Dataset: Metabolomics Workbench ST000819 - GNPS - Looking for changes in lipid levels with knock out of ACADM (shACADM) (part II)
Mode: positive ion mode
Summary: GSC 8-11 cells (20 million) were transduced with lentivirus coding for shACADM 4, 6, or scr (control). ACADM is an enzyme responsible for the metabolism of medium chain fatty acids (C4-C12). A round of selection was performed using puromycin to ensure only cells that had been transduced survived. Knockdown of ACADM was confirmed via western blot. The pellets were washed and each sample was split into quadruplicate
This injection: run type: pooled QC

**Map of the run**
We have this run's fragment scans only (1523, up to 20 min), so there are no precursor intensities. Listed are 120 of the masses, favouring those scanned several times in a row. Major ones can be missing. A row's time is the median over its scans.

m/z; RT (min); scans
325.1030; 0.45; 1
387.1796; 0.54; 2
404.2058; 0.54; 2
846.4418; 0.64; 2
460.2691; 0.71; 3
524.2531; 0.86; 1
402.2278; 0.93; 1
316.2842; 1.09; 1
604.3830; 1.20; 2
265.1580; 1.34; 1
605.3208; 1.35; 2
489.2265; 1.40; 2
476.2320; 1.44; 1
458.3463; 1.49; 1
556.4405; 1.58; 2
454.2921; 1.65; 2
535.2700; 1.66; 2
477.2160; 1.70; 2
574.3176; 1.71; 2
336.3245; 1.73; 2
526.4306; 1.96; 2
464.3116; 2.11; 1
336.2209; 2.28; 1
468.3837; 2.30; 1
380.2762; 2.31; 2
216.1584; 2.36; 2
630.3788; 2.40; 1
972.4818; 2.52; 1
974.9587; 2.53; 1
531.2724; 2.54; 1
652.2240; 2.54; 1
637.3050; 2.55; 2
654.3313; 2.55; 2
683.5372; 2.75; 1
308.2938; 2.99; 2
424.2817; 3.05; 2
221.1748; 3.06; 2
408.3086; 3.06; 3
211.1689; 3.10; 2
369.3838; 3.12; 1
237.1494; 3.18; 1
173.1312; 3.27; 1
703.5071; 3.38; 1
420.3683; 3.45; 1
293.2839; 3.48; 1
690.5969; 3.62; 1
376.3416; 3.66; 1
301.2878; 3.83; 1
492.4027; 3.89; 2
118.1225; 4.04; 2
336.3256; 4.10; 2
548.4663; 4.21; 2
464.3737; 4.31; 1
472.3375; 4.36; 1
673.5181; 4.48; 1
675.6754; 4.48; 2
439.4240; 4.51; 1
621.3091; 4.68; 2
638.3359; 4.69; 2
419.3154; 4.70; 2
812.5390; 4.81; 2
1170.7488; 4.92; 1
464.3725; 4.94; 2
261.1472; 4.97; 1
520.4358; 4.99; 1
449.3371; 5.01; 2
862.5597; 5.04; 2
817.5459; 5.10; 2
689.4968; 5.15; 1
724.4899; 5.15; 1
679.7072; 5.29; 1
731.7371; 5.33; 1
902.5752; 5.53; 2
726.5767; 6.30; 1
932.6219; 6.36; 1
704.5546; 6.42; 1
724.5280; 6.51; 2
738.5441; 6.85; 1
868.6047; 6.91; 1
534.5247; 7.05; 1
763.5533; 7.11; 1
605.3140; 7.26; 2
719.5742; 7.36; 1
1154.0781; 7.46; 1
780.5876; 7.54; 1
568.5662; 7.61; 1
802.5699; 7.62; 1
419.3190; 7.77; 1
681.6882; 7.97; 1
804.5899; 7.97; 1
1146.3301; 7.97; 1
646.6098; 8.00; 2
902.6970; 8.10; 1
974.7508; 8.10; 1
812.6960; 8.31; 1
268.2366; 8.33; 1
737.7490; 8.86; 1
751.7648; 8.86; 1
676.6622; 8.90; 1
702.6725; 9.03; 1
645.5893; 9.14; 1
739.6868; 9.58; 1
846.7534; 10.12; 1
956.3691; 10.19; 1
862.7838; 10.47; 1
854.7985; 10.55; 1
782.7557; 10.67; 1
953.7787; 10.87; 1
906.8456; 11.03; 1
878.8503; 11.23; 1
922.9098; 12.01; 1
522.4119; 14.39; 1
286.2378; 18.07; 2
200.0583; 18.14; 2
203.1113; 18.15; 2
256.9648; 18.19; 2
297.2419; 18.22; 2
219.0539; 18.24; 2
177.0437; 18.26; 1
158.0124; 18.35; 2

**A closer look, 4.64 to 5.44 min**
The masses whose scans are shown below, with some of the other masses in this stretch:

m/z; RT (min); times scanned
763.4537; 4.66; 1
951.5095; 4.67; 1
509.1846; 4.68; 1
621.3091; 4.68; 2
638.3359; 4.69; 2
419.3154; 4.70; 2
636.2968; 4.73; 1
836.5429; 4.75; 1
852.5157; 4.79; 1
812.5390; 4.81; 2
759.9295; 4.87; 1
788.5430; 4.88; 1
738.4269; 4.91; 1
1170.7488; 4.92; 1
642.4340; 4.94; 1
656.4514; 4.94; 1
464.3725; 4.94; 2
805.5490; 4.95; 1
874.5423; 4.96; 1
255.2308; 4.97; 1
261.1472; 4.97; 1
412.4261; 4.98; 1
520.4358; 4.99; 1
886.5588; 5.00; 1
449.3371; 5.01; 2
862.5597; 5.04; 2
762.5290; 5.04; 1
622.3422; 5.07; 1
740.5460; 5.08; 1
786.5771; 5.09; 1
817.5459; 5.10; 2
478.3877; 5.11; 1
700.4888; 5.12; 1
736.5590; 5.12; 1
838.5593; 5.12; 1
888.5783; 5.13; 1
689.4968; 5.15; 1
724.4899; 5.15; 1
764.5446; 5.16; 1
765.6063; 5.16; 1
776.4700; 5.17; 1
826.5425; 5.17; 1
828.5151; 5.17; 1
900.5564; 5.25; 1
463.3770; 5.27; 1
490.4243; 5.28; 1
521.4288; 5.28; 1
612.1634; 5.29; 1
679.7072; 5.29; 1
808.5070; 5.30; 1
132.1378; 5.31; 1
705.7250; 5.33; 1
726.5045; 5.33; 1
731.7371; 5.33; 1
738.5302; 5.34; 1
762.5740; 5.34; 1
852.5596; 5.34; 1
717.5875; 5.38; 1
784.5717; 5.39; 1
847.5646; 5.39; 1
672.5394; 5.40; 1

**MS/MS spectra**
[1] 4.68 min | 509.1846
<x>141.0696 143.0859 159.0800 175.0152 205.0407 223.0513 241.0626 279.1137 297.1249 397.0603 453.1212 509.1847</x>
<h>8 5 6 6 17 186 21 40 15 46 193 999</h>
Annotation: Reads as metal adduct ion.

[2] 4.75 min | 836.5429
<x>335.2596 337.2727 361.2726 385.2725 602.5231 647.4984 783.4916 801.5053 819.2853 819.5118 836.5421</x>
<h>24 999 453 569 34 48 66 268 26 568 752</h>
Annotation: Ion C46H79NO10P+, likely [M+NH4]+ of C46H75O10P; structure open.
Annotated peaks: m/z 836.5421 C46H79NO10P+ precursor; m/z 819.5118 C46H76O10P+ (NH3 lost); m/z 801.5053 C46H74O9P+ (H2O + NH3 lost); m/z 783.4916 C46H72O8P+ (2 H2O + NH3 lost); m/z 361.2726 C23H37O3+; m/z 337.2727 C21H37O3+

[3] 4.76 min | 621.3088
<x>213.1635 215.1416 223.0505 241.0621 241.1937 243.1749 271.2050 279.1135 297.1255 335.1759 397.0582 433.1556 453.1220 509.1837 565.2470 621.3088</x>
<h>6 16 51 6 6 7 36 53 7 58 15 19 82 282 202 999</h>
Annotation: Ion C33H51O7P2+, likely [M+H]+ of C33H50O7P2; structure open.
Annotated peaks: m/z 621.3088 C33H51O7P2+ precursor; m/z 565.2470 C29H43O7P2+ (C4H8 lost); m/z 509.1837 C25H35O7P2+; m/z 453.1220 C21H27O7P2+; m/z 433.1556 C19H31O7P2+; m/z 397.0582 C17H19O7P2+; m/z 271.2050 C19H27O+; m/z 215.1416 C15H19O+

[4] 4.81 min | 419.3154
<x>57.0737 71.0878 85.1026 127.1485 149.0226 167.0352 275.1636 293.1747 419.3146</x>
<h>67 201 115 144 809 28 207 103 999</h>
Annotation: The ion is C26H43O4+.
Annotated peaks: m/z 419.3146 C26H43O4+ precursor; m/z 293.1747 C17H25O4+; m/z 275.1636 C17H23O3+; m/z 149.0226 C8H5O3+; m/z 127.1485 C9H19+

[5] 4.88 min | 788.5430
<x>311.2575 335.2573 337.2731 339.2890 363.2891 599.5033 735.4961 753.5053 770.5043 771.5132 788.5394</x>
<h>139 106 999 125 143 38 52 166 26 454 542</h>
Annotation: Ion C42H79NO10P+, likely [M+NH4]+ of C42H75O10P; structure open.
Annotated peaks: m/z 788.5394 C42H79NO10P+ precursor; m/z 771.5132 C42H76O10P+ (NH3 lost); m/z 753.5053 C42H74O9P+ (H2O + NH3 lost); m/z 735.4961 C42H72O8P+ (2 H2O + NH3 lost); m/z 363.2891 C23H39O3+; m/z 339.2890 C21H39O3+; m/z 337.2731 C21H37O3+; m/z 335.2573 C21H35O3+; m/z 311.2575 C19H35O3+

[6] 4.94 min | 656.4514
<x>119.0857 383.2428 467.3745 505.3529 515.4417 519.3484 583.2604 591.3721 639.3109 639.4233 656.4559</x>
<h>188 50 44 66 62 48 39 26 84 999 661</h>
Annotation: Mass differences fit NH3 to 639.4233. Fragments with one fitting formula: 119.0857 C9H11+.

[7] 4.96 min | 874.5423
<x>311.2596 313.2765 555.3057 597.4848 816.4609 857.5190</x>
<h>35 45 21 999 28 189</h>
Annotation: Fragments are those of a phosphatidylinositol. Mass fits PI 36:5, C45H77O13P, as [M+NH4]+.
Annotated peaks: m/z 857.5190 C45H78O13P+ (NH3 lost)

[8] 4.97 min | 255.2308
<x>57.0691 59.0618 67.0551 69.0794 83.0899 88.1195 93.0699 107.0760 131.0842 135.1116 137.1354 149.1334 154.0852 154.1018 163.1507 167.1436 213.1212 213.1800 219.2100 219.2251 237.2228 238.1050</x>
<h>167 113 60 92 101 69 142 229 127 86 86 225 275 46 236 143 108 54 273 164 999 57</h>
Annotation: The ion is C16H31O2+.
Annotated peaks: m/z 237.2228 C16H29O+ (H2O lost); m/z 219.2100 C16H27+ (2 H2O lost); m/z 167.1436 C11H19O+ (C5H12O lost); m/z 93.0699 C7H9+; m/z 67.0551 C5H7+; m/z 57.0691 C4H9+

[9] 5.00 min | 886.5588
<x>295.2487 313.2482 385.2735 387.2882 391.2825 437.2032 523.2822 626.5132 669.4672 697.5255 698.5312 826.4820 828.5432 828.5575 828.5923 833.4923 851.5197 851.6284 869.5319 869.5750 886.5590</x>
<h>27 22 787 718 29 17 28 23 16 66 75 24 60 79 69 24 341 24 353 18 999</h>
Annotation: Ion C50H81NO10P+, likely [M+NH4]+ of C50H77O10P; structure open.
Annotated peaks: m/z 886.5590 C50H81NO10P+ precursor; m/z 869.5319 C50H78O10P+ (NH3 lost); m/z 851.5197 C50H76O9P+ (H2O + NH3 lost); m/z 387.2882 C25H39O3+

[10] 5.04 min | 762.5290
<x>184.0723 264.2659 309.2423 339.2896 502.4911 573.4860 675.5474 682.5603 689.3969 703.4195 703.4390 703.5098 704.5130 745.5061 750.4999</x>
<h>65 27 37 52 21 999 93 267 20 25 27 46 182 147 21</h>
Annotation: The ion is C40H77NO10P+.
Annotated peaks: m/z 745.5061 C40H74O10P+ (NH3 lost); m/z 682.5603 C40H76NO7+ (HPO3 lost); m/z 573.4860 C37H65O4+; m/z 339.2896 C21H39O3+; m/z 184.0723 C5H15NO4P+

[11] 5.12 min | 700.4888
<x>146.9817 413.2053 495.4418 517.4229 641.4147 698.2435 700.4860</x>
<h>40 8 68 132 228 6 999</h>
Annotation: C36H72NO8P, seen as [M+Na]+: PC 28:0.
Annotated peaks: m/z 700.4860 C36H72NNaO8P+ precursor; m/z 641.4147 C33H63NaO8P+ (C3H9N lost); m/z 495.4418 C31H59O4+; m/z 413.2053 C19H35NaO6P+; m/z 146.9817 C2H5NaO4P+

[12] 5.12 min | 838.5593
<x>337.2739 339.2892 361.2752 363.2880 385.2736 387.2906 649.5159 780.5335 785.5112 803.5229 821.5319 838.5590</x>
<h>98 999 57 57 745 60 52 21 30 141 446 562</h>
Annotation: Ion formula probably C46H81NO10P+.
Annotated peaks: m/z 838.5590 C46H81NO10P+ precursor; m/z 821.5319 C46H78O10P+ (NH3 lost); m/z 803.5229 C46H76O9P+ (H2O + NH3 lost); m/z 387.2906 C25H39O3+; m/z 363.2880 C23H39O3+; m/z 361.2752 C23H37O3+; m/z 339.2892 C21H39O3+; m/z 337.2739 C21H37O3+

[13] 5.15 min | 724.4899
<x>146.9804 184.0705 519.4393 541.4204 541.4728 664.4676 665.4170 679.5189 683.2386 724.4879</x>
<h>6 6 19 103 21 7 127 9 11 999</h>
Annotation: Ion C38H72NNaO8P+, likely [M+Na]+ of C38H72NO8P; structure open.
Annotated peaks: m/z 724.4879 C38H72NNaO8P+ precursor; m/z 665.4170 C35H63NaO8P+ (C3H9N lost); m/z 664.4676 C36H68NNaO6P+ (C2H4O2 lost)

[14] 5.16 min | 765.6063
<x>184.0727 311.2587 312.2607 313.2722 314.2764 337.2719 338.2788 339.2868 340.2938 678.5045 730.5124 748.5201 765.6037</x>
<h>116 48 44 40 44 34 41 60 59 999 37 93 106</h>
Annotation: Tentatively the lipid SM 36:0;O4 (C41H85N2O8P, [M+H]+).
Annotated peaks: m/z 765.6037 C41H86N2O8P+ precursor; m/z 678.5045 C36H73NO8P+ (C5H13N lost); m/z 313.2722 C19H37O3+; m/z 311.2587 C19H35O3+; m/z 184.0727 C5H15NO4P+

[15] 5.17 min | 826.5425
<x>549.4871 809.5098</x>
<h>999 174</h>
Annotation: [M+NH4]+ of PI 32:1, C41H77O13P.
Annotated peaks: m/z 549.4871 C35H65O4+

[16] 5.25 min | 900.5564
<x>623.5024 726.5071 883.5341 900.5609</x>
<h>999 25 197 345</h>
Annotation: Lipid: PI 38:6 (C47H79O13P, [M+NH4]+).
Annotated peaks: m/z 900.5609 C47H83NO13P+ precursor; m/z 883.5341 C47H80O13P+ (NH3 lost)

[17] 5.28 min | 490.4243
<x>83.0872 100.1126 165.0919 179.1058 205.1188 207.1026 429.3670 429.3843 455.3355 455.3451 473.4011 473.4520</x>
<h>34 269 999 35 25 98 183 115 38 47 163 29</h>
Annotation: Tentative formulas, best first: C31H56NO3+, score 0.91. Assuming C31H56NO3+: fragments: 473.4011 C31H53O3+, 207.1026 C12H15O3+, 165.0919 C10H13O2+.

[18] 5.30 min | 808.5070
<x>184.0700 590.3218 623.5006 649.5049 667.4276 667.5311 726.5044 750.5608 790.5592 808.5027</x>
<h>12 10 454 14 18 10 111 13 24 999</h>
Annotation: Level 3: PS 38:6 | C44H74NO10P | [M+H]+. Only the total of carbons and double bonds is known.
Annotated peaks: m/z 808.5027 C44H75NO10P+ precursor; m/z 726.5044 C40H73NO8P+ (C4H2O2 lost)

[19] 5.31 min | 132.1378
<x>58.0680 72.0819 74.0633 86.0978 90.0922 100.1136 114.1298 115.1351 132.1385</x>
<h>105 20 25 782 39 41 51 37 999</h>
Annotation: Ion formula probably C7H18NO+. The call may need more than this one scan.

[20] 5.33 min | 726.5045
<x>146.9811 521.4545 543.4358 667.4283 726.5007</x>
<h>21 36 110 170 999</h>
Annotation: [M+Na]+ of PC 30:1, C38H74NO8P.
Annotated peaks: m/z 726.5007 C38H74NNaO8P+ precursor; m/z 667.4283 C35H65NaO8P+ (C3H9N lost); m/z 146.9811 C2H5NaO4P+

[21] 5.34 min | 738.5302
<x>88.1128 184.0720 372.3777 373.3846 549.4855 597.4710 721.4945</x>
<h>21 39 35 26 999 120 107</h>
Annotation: Level 3: PG 32:1 | C38H73O10P | [M+NH4]+. Only the total of carbons and double bonds is known.
Annotated peaks: m/z 597.4710 C35H65O7+; m/z 549.4855 C35H65O4+

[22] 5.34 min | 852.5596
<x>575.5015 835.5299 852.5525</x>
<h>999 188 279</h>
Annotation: Ion C43H83NO13P+, likely [M+NH4]+ of C43H79O13P; structure open.
Annotated peaks: m/z 852.5525 C43H83NO13P+ precursor; m/z 835.5299 C43H80O13P+ (NH3 lost); m/z 575.5015 C37H67O4+

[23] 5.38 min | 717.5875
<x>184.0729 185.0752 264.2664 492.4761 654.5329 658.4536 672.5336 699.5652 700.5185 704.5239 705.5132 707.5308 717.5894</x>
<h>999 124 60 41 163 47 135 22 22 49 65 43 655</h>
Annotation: sphingomyelin; SM 35:1;O2; C40H81N2O6P; [M+H]+.
Annotated peaks: m/z 717.5894 C40H82N2O6P+ precursor; m/z 672.5336 C38H75NO6P+ (C2H7N lost); m/z 492.4761 C32H62NO2+; m/z 184.0729 C5H15NO4P+

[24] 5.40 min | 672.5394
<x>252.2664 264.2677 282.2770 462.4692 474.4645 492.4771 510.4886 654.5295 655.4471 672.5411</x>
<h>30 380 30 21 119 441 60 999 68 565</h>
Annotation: Fragments are those of a hexosylceramide. Mass fits HexCer 18:1;O2/14:0, C38H73NO8, as [M+H]+. Double-bond positions are not determined.
Annotated peaks: m/z 672.5411 C38H74NO8+ precursor; m/z 654.5295 C38H72NO7+ (H2O lost); m/z 510.4886 C32H64NO3+; m/z 492.4771 C32H62NO2+; m/z 474.4645 C32H60NO+; m/z 264.2677 C18H34N+

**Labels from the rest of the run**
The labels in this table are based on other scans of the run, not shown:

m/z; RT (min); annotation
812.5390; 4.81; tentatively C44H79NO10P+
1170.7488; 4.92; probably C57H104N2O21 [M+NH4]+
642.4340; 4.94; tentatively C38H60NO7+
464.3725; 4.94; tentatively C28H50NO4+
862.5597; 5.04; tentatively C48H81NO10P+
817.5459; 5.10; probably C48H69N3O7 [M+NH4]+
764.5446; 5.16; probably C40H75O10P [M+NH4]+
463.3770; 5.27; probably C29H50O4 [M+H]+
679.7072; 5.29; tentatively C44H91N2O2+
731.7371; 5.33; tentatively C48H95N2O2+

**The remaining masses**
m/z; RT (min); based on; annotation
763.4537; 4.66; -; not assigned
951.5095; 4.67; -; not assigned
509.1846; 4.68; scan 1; probably a metal adduct ion
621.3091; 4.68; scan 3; probably C33H50O7P2 [M+H]+
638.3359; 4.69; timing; probably [M+NH4]+ of the molecule that gives 621.3091 (C33H50O7P2)
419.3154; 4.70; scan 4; C26H43O4+
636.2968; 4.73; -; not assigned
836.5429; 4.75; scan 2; probably C46H75O10P [M+NH4]+
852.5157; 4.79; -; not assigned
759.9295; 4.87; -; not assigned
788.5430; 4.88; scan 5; probably C42H75O10P [M+NH4]+
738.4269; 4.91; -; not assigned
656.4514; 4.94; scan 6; not assigned
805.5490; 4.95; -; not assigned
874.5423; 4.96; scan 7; PI 36:5, C45H77O13P [M+NH4]+
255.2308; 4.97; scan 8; C16H31O2+
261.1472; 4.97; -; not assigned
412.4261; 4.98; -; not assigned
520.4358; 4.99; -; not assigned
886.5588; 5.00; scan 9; probably C50H77O10P [M+NH4]+
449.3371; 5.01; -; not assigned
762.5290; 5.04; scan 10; C40H77NO10P+
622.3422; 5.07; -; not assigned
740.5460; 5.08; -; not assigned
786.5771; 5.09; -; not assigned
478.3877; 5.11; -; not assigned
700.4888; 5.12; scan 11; putatively PC 28:0, C36H72NO8P [M+Na]+
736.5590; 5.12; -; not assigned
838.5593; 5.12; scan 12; tentatively C46H81NO10P+
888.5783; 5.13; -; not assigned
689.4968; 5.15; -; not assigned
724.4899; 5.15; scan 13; probably C38H72NO8P [M+Na]+
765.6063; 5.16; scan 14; tentatively SM 36:0;O4, C41H85N2O8P [M+H]+
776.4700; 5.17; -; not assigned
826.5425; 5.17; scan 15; PI 32:1, C41H77O13P [M+NH4]+
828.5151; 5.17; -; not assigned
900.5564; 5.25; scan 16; PI 38:6, C47H79O13P [M+NH4]+
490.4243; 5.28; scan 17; not assigned
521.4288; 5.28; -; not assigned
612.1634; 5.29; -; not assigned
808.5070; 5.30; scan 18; PS 38:6, C44H74NO10P [M+H]+
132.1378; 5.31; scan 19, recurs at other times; tentatively C7H18NO+ (perhaps background, or a peak's tail)
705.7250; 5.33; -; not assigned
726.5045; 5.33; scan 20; PC 30:1, C38H74NO8P [M+Na]+
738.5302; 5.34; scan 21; PG 32:1 or its isomer BMP, C38H73O10P [M+NH4]+
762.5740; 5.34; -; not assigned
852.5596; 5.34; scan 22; probably C43H79O13P [M+NH4]+
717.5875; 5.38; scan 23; SM 35:1;O2, C40H81N2O6P [M+H]+
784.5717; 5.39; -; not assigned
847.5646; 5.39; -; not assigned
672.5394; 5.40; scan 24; HexCer 18:1;O2/14:0, C38H73NO8 [M+H]+

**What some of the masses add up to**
- At 4.68 min, 2 masses probably come from one molecule, C33H50O7P2: 621.3091 [M+H]+ and 638.3359 [M+NH4]+.